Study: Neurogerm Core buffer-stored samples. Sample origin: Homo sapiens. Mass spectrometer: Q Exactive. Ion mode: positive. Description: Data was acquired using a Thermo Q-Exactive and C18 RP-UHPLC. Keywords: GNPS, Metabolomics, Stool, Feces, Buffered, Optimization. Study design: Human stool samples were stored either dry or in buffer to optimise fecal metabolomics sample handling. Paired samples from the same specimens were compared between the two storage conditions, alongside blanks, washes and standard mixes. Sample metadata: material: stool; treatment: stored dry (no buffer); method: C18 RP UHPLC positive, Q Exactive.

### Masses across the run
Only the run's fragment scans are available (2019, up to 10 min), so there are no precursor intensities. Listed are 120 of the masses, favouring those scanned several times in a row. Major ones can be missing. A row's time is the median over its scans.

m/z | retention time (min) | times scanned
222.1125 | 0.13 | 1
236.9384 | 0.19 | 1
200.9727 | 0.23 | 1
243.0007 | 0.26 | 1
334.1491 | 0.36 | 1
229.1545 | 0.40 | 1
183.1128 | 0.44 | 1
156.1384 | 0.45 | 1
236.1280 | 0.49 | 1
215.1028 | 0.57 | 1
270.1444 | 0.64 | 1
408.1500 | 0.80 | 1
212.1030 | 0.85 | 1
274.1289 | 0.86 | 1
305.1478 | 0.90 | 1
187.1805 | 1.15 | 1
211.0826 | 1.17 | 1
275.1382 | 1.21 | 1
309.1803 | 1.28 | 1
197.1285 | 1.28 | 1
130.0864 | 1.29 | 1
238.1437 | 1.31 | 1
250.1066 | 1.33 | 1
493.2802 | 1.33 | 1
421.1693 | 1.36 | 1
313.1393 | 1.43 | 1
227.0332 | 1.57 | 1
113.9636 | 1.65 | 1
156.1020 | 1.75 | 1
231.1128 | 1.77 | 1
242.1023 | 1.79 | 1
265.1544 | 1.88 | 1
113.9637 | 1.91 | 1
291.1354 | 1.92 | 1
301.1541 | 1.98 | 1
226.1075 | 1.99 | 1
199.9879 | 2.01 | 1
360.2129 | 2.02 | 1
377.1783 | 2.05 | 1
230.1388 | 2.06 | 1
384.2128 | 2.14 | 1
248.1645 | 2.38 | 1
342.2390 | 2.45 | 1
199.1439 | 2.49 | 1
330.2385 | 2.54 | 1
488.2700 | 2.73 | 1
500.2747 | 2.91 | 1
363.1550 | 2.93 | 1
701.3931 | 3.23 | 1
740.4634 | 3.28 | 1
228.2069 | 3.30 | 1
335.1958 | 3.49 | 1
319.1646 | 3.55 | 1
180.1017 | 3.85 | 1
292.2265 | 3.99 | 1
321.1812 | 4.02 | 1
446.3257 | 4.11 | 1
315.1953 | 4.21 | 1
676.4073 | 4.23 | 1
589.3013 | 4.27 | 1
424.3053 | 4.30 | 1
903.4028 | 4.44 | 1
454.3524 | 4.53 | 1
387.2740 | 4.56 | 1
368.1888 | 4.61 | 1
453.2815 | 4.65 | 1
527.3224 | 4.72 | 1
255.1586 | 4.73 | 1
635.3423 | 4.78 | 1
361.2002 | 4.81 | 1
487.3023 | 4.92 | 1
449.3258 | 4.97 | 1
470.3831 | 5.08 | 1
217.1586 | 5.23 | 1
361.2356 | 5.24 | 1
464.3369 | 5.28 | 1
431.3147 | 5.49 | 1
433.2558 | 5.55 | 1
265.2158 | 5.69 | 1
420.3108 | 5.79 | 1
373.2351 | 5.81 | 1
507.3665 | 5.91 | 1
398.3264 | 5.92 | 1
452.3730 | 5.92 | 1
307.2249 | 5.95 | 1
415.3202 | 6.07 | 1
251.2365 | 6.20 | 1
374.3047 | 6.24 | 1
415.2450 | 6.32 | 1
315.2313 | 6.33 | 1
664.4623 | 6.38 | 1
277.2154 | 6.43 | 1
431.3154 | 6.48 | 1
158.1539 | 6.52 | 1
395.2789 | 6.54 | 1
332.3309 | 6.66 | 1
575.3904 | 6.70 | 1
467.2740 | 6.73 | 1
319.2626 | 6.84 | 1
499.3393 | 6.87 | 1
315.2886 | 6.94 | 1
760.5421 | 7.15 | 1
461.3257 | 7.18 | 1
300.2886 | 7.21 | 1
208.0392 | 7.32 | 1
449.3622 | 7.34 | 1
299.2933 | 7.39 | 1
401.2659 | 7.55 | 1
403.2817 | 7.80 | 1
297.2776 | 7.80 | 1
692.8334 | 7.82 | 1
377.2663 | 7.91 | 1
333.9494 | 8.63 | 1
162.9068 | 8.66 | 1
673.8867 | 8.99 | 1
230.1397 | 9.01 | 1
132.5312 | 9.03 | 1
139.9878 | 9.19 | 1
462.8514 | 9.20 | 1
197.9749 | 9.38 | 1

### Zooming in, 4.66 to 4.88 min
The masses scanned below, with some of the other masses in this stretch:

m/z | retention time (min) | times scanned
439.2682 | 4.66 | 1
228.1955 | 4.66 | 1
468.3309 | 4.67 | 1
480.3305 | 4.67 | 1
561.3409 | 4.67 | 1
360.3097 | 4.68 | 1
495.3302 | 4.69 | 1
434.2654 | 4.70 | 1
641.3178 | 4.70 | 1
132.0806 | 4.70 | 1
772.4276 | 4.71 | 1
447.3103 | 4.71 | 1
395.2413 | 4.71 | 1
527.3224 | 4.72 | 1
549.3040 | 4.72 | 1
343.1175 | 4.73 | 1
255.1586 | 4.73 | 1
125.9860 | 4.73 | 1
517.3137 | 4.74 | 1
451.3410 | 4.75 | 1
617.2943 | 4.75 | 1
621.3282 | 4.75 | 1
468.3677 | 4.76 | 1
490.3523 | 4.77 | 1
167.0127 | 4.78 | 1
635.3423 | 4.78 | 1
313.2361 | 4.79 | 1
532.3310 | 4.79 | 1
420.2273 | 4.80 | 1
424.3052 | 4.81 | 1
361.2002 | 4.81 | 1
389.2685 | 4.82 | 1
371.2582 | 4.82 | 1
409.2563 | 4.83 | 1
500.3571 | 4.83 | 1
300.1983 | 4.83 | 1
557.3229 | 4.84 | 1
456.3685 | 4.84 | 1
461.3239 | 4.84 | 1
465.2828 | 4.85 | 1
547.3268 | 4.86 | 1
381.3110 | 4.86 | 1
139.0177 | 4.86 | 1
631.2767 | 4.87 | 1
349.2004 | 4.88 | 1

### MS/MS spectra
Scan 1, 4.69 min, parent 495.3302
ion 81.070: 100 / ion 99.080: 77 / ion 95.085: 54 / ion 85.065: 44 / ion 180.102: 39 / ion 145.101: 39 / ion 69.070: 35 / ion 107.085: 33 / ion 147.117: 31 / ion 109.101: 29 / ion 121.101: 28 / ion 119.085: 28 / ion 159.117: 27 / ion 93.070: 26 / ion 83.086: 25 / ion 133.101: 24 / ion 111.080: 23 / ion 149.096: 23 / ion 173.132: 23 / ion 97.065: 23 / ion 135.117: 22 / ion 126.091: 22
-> Ion formula C28H47O7+; adduct and structure open.
Candidates for C28H46O7 [M+H]+, with the chance of each:
- Pladienolide A, CCC(O)C(C)C1OC1CC(C)C=CC=C(C)C1OC(=O)CC(O)CCC(C)(O)C(O)C=CC1C 10%
- CCC(O)C(C)C1OC1CC(C)C=CC=CC1OC(=O)C(C)C(O)CCC(C)(O)C(O)C=CC1C 7%
- CCC(O)C(C)C1OC1CC(C)(O)C=CC=C(C)C1OC(=O)CC(O)CCC(C)(O)CC=CC1C 4%
- CCC(O)C(C)C1OC1CC(C)C=CC=C(C)C1OC(=O)CC(O)CCC(C)(O)CCC(=O)C1C 3%
- none of these 76%
Annotated peaks:
- 69.070 C5H9+
- 81.070 C6H9+
- 83.086 C6H11+
- 85.065 C5H9O+
- 93.070 C7H9+
- 95.085 C7H11+
- 97.065 C6H9O+
- 99.080 C6H11O+
- 107.085 C8H11+
- 109.101 C8H13+
- 111.080 C7H11O+
- 119.085 C9H11+
- 121.101 C9H13+
- 133.101 C10H13+
- 135.117 C10H15+
- 145.101 C11H13+
- 147.117 C11H15+
- 149.096 C10H13O+
- 159.117 C12H15+
- 173.132 C13H17+

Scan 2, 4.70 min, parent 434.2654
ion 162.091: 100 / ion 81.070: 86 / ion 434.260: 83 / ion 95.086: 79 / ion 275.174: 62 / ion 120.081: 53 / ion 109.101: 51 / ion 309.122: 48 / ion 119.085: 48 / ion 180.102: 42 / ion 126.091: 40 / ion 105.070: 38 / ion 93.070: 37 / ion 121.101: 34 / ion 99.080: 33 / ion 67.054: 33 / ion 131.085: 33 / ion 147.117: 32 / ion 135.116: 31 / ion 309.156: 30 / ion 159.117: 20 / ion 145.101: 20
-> Fragments with one fitting formula: 159.117 C12H15+, 147.117 C11H15+, 145.101 C11H13+, 135.116 C10H15+, 131.085 C10H11+, 121.101 C9H13+, 120.081 C8H10N+, 119.085 C9H11+, 109.101 C8H13+, 105.070 C8H9+, 95.086 C7H11+, 93.070 C7H9+, 81.070 C6H9+, 67.054 C5H7+. No confident formula. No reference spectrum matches.

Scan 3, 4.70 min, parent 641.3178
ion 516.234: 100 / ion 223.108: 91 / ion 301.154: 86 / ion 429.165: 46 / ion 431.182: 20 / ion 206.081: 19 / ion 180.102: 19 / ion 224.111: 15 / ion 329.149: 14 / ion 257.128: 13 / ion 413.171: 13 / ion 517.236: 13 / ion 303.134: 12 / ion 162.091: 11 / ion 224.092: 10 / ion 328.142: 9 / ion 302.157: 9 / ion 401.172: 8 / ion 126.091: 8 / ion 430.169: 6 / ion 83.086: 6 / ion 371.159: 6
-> Fragments with one fitting formula: 83.086 C6H11+. No confident formula. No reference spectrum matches.

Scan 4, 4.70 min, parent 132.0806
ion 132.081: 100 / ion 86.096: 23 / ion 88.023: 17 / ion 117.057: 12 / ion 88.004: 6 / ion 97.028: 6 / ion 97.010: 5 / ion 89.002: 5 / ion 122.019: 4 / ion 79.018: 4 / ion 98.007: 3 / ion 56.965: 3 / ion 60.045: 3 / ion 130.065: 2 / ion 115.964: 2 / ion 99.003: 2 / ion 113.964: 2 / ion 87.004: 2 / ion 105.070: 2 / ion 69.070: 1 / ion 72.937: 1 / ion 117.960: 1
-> Ion formula probably C9H10N+.

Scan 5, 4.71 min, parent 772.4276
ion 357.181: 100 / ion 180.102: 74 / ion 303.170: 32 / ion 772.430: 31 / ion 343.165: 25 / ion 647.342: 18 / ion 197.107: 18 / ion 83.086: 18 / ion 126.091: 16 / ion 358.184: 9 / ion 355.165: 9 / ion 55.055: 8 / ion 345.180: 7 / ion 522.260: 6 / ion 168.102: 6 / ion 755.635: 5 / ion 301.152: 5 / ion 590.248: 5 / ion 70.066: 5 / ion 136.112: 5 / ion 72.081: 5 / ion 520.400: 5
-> Ion formula probably C43H58N5O8+.
Annotated peaks:
- 55.055 C4H7+
- 70.066 C4H8N+
- 72.081 C4H10N+
- 83.086 C6H11+
- 126.091 C7H12NO+
- 136.112 C9H14N+
- 168.102 C9H14NO2+
- 180.102 C10H14NO2+
- 197.107 C13H13N2+
- 303.170 C17H23N2O3+
- 343.165 C19H23N2O4+
- 345.180 C19H25N2O4+
- 355.165 C20H23N2O4+
- 357.181 C20H25N2O4+
- 522.260 C29H36N3O6+
- 590.248 C32H36N3O8+
- 647.342 C36H47N4O7+
- 772.430 C43H58N5O8+ precursor

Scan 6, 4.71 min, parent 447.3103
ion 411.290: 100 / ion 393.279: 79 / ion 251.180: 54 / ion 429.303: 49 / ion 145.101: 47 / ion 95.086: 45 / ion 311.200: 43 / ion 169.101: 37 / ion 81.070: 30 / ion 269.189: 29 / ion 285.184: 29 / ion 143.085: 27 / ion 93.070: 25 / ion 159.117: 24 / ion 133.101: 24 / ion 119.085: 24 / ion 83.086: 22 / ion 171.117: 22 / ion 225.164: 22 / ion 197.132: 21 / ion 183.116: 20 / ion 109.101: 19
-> Ion formula probably C27H43O5+.
Annotated peaks:
- 81.070 C6H9+
- 83.086 C6H11+
- 93.070 C7H9+
- 95.086 C7H11+
- 109.101 C8H13+
- 119.085 C9H11+
- 133.101 C10H13+
- 143.085 C11H11+
- 145.101 C11H13+
- 159.117 C12H15+
- 169.101 C13H13+
- 171.117 C13H15+
- 183.116 C14H15+
- 197.132 C15H17+
- 225.164 C17H21+
- 269.189 C19H25O+
- 285.184 C19H25O2+
- 393.279 C27H37O2+ (3 H2O lost)
- 411.290 C27H39O3+ (2 H2O lost)

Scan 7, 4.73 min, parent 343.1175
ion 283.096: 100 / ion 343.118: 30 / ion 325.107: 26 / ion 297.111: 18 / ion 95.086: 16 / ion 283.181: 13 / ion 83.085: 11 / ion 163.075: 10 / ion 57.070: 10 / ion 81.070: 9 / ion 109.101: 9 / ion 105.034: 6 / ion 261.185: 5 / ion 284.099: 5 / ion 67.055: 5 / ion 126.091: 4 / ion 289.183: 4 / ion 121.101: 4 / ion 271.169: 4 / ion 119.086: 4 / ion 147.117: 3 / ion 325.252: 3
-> Ion formula C19H19O6+; adduct and structure open.
Annotated peaks:
- 57.070 C4H9+
- 67.055 C5H7+
- 81.070 C6H9+
- 83.085 C6H11+
- 95.086 C7H11+
- 105.034 C7H5O+
- 109.101 C8H13+
- 163.075 C10H11O2+
- 283.096 C17H15O4+ (C2H4O2 lost)
- 297.111 C18H17O4+ (CH2O2 lost)
- 325.107 C19H17O5+ (H2O lost)
- 343.118 C19H19O6+ precursor

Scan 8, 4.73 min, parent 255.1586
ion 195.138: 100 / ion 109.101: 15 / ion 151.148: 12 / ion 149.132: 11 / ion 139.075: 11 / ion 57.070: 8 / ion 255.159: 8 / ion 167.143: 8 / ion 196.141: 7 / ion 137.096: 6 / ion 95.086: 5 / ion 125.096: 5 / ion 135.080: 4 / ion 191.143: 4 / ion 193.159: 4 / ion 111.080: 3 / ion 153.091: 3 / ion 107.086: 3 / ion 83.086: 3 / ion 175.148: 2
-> Ion formula C14H23O4+; adduct and structure open.
Annotated peaks:
- 57.070 C4H9+
- 95.086 C7H11+
- 109.101 C8H13+
- 125.096 C8H13O+
- 135.080 C9H11O+
- 137.096 C9H13O+
- 139.075 C8H11O2+
- 149.132 C11H17+
- 151.148 C11H19+
- 167.143 C11H19O+ (C3H4O3 lost)
- 195.138 C12H19O2+ (C2H4O2 lost)
- 255.159 C14H23O4+ precursor

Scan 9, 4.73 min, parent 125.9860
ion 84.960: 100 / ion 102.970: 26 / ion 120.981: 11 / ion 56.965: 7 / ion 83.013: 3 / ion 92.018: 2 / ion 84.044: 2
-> Reads as calcium adduct ion (CaC3H4NO2+).

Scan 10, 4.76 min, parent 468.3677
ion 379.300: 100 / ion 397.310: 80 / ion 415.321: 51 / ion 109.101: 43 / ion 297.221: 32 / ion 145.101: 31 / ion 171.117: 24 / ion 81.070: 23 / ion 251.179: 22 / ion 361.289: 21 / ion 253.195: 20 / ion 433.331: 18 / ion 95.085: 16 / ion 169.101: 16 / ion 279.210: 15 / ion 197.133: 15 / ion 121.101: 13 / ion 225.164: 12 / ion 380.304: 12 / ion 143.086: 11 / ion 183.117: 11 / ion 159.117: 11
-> C27H50NO5+; most likely C27H46O5 as [M+NH4]+. No structure assigned.
Annotated peaks:
- 81.070 C6H9+
- 95.085 C7H11+
- 109.101 C8H13+
- 121.101 C9H13+
- 143.086 C11H11+
- 145.101 C11H13+
- 159.117 C12H15+
- 169.101 C13H13+
- 171.117 C13H15+
- 183.117 C14H15+
- 197.133 C15H17+
- 225.164 C17H21+
- 251.179 C19H23+
- 253.195 C19H25+
- 379.300 C27H39O+
- 397.310 C27H41O2+
- 415.321 C27H43O3+ (2 H2O + NH3 lost)
- 433.331 C27H45O4+ (H2O + NH3 lost)

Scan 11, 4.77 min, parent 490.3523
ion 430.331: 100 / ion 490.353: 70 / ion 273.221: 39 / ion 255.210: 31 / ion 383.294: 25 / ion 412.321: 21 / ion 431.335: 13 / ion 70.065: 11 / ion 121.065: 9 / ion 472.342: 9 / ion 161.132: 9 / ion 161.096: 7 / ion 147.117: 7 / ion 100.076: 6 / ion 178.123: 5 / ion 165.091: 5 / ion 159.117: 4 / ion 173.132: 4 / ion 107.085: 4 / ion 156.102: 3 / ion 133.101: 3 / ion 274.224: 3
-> Ion formula C29H48NO5+; adduct and structure open.
Annotated peaks:
- 70.065 C4H8N+
- 100.076 C5H10NO+
- 107.085 C8H11+
- 121.065 C8H9O+
- 147.117 C11H15+
- 159.117 C12H15+
- 161.096 C11H13O+
- 161.132 C12H17+
- 165.091 C10H13O2+
- 173.132 C13H17+
- 178.123 C11H16NO+
- 255.210 C19H27+
- 273.221 C19H29O+
- 383.294 C26H39O2+
- 412.321 C27H42NO2+ (C2H6O3 lost)
- 430.331 C27H44NO3+ (C2H4O2 lost)
- 472.342 C29H46NO4+ (H2O lost)
- 490.353 C29H48NO5+ precursor

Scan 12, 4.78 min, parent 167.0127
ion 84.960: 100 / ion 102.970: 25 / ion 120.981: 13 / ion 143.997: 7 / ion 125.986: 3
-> Likely inorganic or metal-containing ion.

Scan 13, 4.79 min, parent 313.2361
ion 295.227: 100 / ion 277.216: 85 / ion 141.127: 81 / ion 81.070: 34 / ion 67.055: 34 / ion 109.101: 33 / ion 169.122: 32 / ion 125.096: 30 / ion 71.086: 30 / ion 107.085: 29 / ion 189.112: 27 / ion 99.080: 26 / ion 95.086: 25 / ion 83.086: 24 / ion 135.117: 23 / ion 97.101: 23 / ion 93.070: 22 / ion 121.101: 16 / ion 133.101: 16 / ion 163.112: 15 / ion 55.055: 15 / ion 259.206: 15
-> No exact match. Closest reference: FA 18:2;O3 ([M+H-H2O]+ 311.2217), shifted by +2.0157 (+H2). Ion formula C18H33O4+. Treat the relationship as a lead only.
Annotated peaks:
- 55.055 C4H7+
- 67.055 C5H7+
- 71.086 C5H11+
- 81.070 C6H9+
- 83.086 C6H11+
- 93.070 C7H9+
- 95.086 C7H11+
- 97.101 C7H13+
- 99.080 C6H11O+
- 107.085 C8H11+
- 109.101 C8H13+
- 121.101 C9H13+
- 125.096 C8H13O+
- 133.101 C10H13+
- 135.117 C10H15+
- 163.112 C11H15O+
- 259.206 C18H27O+ (3 H2O lost)
- 277.216 C18H29O2+ (2 H2O lost)
- 295.227 C18H31O3+ (H2O lost)

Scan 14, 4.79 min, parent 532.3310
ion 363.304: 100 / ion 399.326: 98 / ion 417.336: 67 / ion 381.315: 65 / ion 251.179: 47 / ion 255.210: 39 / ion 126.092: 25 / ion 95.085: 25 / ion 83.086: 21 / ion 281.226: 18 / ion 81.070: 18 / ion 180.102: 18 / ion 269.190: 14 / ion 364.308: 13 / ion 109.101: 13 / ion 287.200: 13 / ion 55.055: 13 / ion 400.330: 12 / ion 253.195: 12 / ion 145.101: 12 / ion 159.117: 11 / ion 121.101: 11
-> Ion formula probably C27H50NO7S+.

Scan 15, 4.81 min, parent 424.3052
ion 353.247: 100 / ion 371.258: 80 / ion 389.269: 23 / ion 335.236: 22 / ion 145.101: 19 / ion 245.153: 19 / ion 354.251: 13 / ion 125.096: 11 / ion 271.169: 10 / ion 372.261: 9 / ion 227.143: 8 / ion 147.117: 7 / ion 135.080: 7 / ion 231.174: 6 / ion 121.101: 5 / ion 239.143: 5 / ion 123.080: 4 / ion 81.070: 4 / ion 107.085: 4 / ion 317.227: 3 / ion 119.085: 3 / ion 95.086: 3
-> Likely CC(CCC(=O)O)C1CCC2C3C(=O)C(O)C4CC(O)CCC4(C)C3CCC12C or a close isomer (C24H38O5, [M+NH4]+).
Candidates for C24H38O5 [M+NH4]+, with the chance of each:
- CC(CCC(=O)O)C1CCC2C3C(=O)C(O)C4CC(O)CCC4(C)C3CCC12C 11%
- none of these 89%
Annotated peaks:
- 81.070 C6H9+
- 121.101 C9H13+
- 123.080 C8H11O+
- 125.096 C8H13O+
- 135.080 C9H11O+
- 145.101 C11H13+
- 147.117 C11H15+
- 227.143 C16H19O+
- 231.174 C16H23O+
- 335.236 C24H31O+
- 353.247 C24H33O2+
- 371.258 C24H35O3+ (2 H2O + NH3 lost)
- 389.269 C24H37O4+ (H2O + NH3 lost)

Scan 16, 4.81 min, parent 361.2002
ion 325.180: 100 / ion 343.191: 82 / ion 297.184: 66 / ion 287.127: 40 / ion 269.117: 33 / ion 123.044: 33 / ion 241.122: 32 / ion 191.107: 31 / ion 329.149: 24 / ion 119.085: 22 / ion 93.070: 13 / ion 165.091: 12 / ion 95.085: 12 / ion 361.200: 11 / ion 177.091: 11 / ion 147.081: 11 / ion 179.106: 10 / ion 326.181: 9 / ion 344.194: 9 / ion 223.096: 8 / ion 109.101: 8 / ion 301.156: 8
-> Ion formula C21H29O5+; adduct and structure open.
Annotated peaks:
- 93.070 C7H9+
- 95.085 C7H11+
- 109.101 C8H13+
- 119.085 C9H11+
- 123.044 C7H7O2+
- 147.081 C10H11O+
- 165.091 C10H13O2+
- 177.091 C11H13O2+
- 179.106 C11H15O2+
- 191.107 C12H15O2+
- 223.096 C12H15O4+
- 241.122 C16H17O2+
- 287.127 C17H19O4+ (C4H10O lost)
- 297.184 C20H25O2+ (CH2O2 + H2O lost)
- 325.180 C21H25O3+ (2 H2O lost)
- 343.191 C21H27O4+ (H2O lost)
- 361.200 C21H29O5+ precursor

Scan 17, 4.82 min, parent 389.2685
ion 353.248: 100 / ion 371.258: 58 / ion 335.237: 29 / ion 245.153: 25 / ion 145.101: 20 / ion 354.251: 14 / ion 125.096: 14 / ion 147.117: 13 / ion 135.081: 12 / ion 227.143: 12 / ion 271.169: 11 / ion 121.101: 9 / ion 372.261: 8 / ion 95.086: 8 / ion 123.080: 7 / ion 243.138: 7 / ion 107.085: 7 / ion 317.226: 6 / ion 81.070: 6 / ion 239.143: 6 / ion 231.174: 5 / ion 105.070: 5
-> Comes out with scan 15, and the two masses fit one molecule, C24H38O5, as [M+NH4]+ there and [M+H-H2O]+ here. The ion is then C24H37O4+.
Annotated peaks:
- 81.070 C6H9+
- 95.086 C7H11+
- 105.070 C8H9+
- 107.085 C8H11+
- 121.101 C9H13+
- 123.080 C8H11O+
- 125.096 C8H13O+
- 135.081 C9H11O+
- 145.101 C11H13+
- 147.117 C11H15+
- 227.143 C16H19O+
- 231.174 C16H23O+
- 243.138 C16H19O2+
- 245.153 C16H21O2+
- 271.169 C18H23O2+
- 317.226 C24H29+
- 335.237 C24H31O+ (3 H2O lost)
- 353.248 C24H33O2+ (2 H2O lost)
- 371.258 C24H35O3+ (H2O lost)

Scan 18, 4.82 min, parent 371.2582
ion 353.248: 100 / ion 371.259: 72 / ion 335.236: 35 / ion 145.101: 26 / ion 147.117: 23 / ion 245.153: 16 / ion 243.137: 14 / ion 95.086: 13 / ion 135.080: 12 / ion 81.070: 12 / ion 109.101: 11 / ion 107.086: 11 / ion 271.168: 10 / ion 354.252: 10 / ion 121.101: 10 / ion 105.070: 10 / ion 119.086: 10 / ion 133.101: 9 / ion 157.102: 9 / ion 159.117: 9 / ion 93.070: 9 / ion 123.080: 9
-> Comes out with scan 15, and the two masses fit one molecule, C24H38O5, as [M+NH4]+ there and [M+H-2H2O]+ here. So this ion is probably C24H35O3+.
Annotated peaks:
- 81.070 C6H9+
- 93.070 C7H9+
- 95.086 C7H11+
- 105.070 C8H9+
- 107.086 C8H11+
- 109.101 C8H13+
- 119.086 C9H11+
- 121.101 C9H13+
- 123.080 C8H11O+
- 133.101 C10H13+
- 135.080 C9H11O+
- 145.101 C11H13+
- 147.117 C11H15+
- 157.102 C12H13+
- 159.117 C12H15+
- 243.137 C16H19O2+
- 245.153 C16H21O2+
- 271.168 C18H23O2+
- 335.236 C24H31O+ (2 H2O lost)
- 353.248 C24H33O2+ (H2O lost)
- 371.259 C24H35O3+ precursor

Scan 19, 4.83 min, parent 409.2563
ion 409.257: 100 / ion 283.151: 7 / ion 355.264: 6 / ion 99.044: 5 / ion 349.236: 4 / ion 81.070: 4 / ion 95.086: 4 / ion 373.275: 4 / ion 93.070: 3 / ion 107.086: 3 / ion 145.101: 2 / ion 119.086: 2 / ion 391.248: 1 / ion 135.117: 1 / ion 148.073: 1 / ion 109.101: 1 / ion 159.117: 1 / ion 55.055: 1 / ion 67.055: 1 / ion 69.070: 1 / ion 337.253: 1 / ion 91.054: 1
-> Neutral losses: H2O to 391.248, C2H4O2 to 349.236. Fragments with one fitting formula: 159.117 C12H15+, 145.101 C11H13+, 135.117 C10H15+, 119.086 C9H11+, 109.101 C8H13+, 107.086 C8H11+, 95.086 C7H11+, 93.070 C7H9+, 91.054 C7H7+, 81.070 C6H9+, 69.070 C5H9+, 67.055 C5H7+, 55.055 C4H7+. No confident formula. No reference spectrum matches.

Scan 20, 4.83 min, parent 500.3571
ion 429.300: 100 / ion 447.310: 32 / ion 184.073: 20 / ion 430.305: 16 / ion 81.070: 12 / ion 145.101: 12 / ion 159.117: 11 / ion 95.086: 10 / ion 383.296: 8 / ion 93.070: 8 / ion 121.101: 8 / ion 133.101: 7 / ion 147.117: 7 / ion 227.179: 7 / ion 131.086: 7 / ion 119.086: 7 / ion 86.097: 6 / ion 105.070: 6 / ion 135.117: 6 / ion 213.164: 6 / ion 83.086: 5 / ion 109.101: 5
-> Ion formula C27H50NO7+; adduct and structure open. Likely class: Steroids and steroid derivatives.
Annotated peaks:
- 81.070 C6H9+
- 83.086 C6H11+
- 93.070 C7H9+
- 95.086 C7H11+
- 105.070 C8H9+
- 109.101 C8H13+
- 119.086 C9H11+
- 121.101 C9H13+
- 131.086 C10H11+
- 133.101 C10H13+
- 135.117 C10H15+
- 145.101 C11H13+
- 147.117 C11H15+
- 159.117 C12H15+
- 213.164 C16H21+
- 227.179 C17H23+
- 383.296 C26H39O2+
- 429.300 C27H41O4+
- 447.310 C27H43O5+ (2 H2O + NH3 lost)

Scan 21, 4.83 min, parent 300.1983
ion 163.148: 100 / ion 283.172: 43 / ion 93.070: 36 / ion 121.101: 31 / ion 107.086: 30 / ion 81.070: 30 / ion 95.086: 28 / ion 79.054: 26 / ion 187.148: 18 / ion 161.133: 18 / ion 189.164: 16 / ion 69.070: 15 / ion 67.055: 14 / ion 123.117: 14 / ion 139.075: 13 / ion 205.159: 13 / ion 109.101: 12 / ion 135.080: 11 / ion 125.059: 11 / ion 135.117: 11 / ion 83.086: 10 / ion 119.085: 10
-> Ion formula C16H30NO2S+; adduct and structure open.
Annotated peaks:
- 67.055 C5H7+
- 69.070 C5H9+
- 79.054 C6H7+
- 81.070 C6H9+
- 83.086 C6H11+
- 93.070 C7H9+
- 95.086 C7H11+
- 107.086 C8H11+
- 109.101 C8H13+
- 119.085 C9H11+
- 121.101 C9H13+
- 123.117 C9H15+
- 125.059 C7H9O2+
- 135.080 C9H11O+
- 135.117 C10H15+
- 139.075 C8H11O2+
- 161.133 C12H17+
- 163.148 C12H19+
- 187.148 C14H19+
- 189.164 C14H21+
- 205.159 C14H21O+
- 283.172 C16H27O2S+ (NH3 lost)

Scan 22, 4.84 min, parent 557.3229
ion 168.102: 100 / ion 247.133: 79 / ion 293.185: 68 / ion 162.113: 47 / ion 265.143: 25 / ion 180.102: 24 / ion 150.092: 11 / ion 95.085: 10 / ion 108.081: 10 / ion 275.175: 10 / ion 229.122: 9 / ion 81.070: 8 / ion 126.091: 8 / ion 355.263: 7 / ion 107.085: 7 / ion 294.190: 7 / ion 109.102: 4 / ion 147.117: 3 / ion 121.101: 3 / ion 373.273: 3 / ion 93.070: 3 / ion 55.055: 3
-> Fragments with one fitting formula: 150.092 C9H12NO+, 108.081 C7H10N+, 107.085 C8H11+, 95.085 C7H11+, 81.070 C6H9+. Ranked ion formulas (unconfirmed): C31H45N2O7+, score 0.09. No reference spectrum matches.

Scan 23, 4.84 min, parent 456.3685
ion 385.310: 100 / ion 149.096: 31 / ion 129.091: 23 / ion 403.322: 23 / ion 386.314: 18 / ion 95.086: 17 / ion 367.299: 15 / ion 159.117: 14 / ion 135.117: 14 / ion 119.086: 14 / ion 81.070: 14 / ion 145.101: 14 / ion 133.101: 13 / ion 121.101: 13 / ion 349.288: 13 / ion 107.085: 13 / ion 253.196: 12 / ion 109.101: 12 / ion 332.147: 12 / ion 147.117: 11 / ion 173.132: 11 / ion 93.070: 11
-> Ion formula C26H50NO5+; adduct and structure open.
Annotated peaks:
- 81.070 C6H9+
- 93.070 C7H9+
- 95.086 C7H11+
- 107.085 C8H11+
- 109.101 C8H13+
- 119.086 C9H11+
- 121.101 C9H13+
- 129.091 C7H13O2+
- 133.101 C10H13+
- 135.117 C10H15+
- 145.101 C11H13+
- 147.117 C11H15+
- 149.096 C10H13O+
- 159.117 C12H15+
- 173.132 C13H17+
- 367.299 C26H39O+
- 385.310 C26H41O2+
- 403.322 C26H43O3+ (2 H2O + NH3 lost)

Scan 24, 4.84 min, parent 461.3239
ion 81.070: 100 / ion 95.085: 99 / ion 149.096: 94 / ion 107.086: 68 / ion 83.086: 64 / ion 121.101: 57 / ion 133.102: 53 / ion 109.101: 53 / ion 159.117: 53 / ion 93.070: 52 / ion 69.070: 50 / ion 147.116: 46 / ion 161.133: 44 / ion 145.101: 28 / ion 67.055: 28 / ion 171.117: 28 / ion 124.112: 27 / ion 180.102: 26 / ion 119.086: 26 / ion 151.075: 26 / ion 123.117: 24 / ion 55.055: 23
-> Fragments with one fitting formula: 171.117 C13H15+, 161.133 C12H17+, 159.117 C12H15+, 149.096 C10H13O+, 147.116 C11H15+, 145.101 C11H13+, 133.102 C10H13+, 124.112 C8H14N+, 123.117 C9H15+, 121.101 C9H13+, 119.086 C9H11+, 109.101 C8H13+, 107.086 C8H11+, 95.085 C7H11+, 93.070 C7H9+, 83.086 C6H11+, 81.070 C6H9+, 69.070 C5H9+, 67.055 C5H7+, 55.055 C4H7+. No confident formula. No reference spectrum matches.

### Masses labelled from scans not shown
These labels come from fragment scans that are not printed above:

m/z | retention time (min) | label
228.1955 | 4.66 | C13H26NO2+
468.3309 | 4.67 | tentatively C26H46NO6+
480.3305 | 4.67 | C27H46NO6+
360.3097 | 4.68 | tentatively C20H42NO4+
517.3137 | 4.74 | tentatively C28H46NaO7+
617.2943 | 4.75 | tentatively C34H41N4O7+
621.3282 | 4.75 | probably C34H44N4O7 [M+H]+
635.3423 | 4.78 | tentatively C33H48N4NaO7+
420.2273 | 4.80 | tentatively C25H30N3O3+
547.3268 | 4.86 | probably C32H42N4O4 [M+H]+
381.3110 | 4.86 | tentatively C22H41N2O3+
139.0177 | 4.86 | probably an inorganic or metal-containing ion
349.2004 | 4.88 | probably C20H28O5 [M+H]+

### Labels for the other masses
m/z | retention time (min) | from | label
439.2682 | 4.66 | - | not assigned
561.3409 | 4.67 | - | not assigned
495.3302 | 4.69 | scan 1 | C28H47O7+
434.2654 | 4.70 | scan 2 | not assigned
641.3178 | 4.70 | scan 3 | not assigned
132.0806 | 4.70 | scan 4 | tentatively C9H10N+
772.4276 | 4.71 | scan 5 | tentatively C43H58N5O8+
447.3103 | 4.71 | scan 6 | tentatively C27H43O5+
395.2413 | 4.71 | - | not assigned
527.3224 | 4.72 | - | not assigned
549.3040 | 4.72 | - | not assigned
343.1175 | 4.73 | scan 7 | C19H19O6+
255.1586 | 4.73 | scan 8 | C14H23O4+
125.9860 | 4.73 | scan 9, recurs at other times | probably a calcium adduct ion (perhaps background, or a peak's tail)
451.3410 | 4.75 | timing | probably [M+H]+ of the molecule that gives 468.3677 (C27H46O5)
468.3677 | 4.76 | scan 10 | probably C27H46O5 [M+NH4]+
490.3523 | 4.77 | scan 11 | C29H48NO5+
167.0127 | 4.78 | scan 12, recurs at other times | probably an inorganic or metal-containing ion (perhaps background, or a peak's tail)
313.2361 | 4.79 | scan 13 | C18H33O4+
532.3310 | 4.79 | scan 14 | tentatively C27H50NO7S+
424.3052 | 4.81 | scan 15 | likely CC(CCC(=O)O)C1CCC2C3C(=O)C(O)C4CC(O)CCC4(C)C3CCC12C or an isomer, C24H38O5 [M+NH4]+
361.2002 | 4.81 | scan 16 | C21H29O5+
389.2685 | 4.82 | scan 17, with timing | probably [M+H-H2O]+ of the molecule that gives 424.3052 (C24H38O5)
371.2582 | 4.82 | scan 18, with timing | probably [M+H-2H2O]+ of the molecule that gives 424.3052 (C24H38O5)
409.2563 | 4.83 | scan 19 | not assigned
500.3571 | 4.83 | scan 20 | C27H50NO7+
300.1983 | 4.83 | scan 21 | C16H30NO2S+
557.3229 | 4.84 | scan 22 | not assigned
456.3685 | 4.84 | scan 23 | C26H50NO5+
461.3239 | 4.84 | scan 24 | not assigned
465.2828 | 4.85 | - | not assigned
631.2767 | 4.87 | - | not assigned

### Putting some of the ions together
- At 4.76 min, 2 masses probably come from one molecule, C27H46O5: 468.3677 [M+NH4]+ and 451.3410 [M+H]+.
- At 4.81 min, 3 masses probably come from one molecule, likely CC(CCC(=O)O)C1CCC2C3C(=O)C(O)C4CC(O)CCC4(C)C3CCC12C or an isomer (C24H38O5): 424.3052 [M+NH4]+, 389.2685 [M+H-H2O]+ and 371.2582 [M+H-2H2O]+.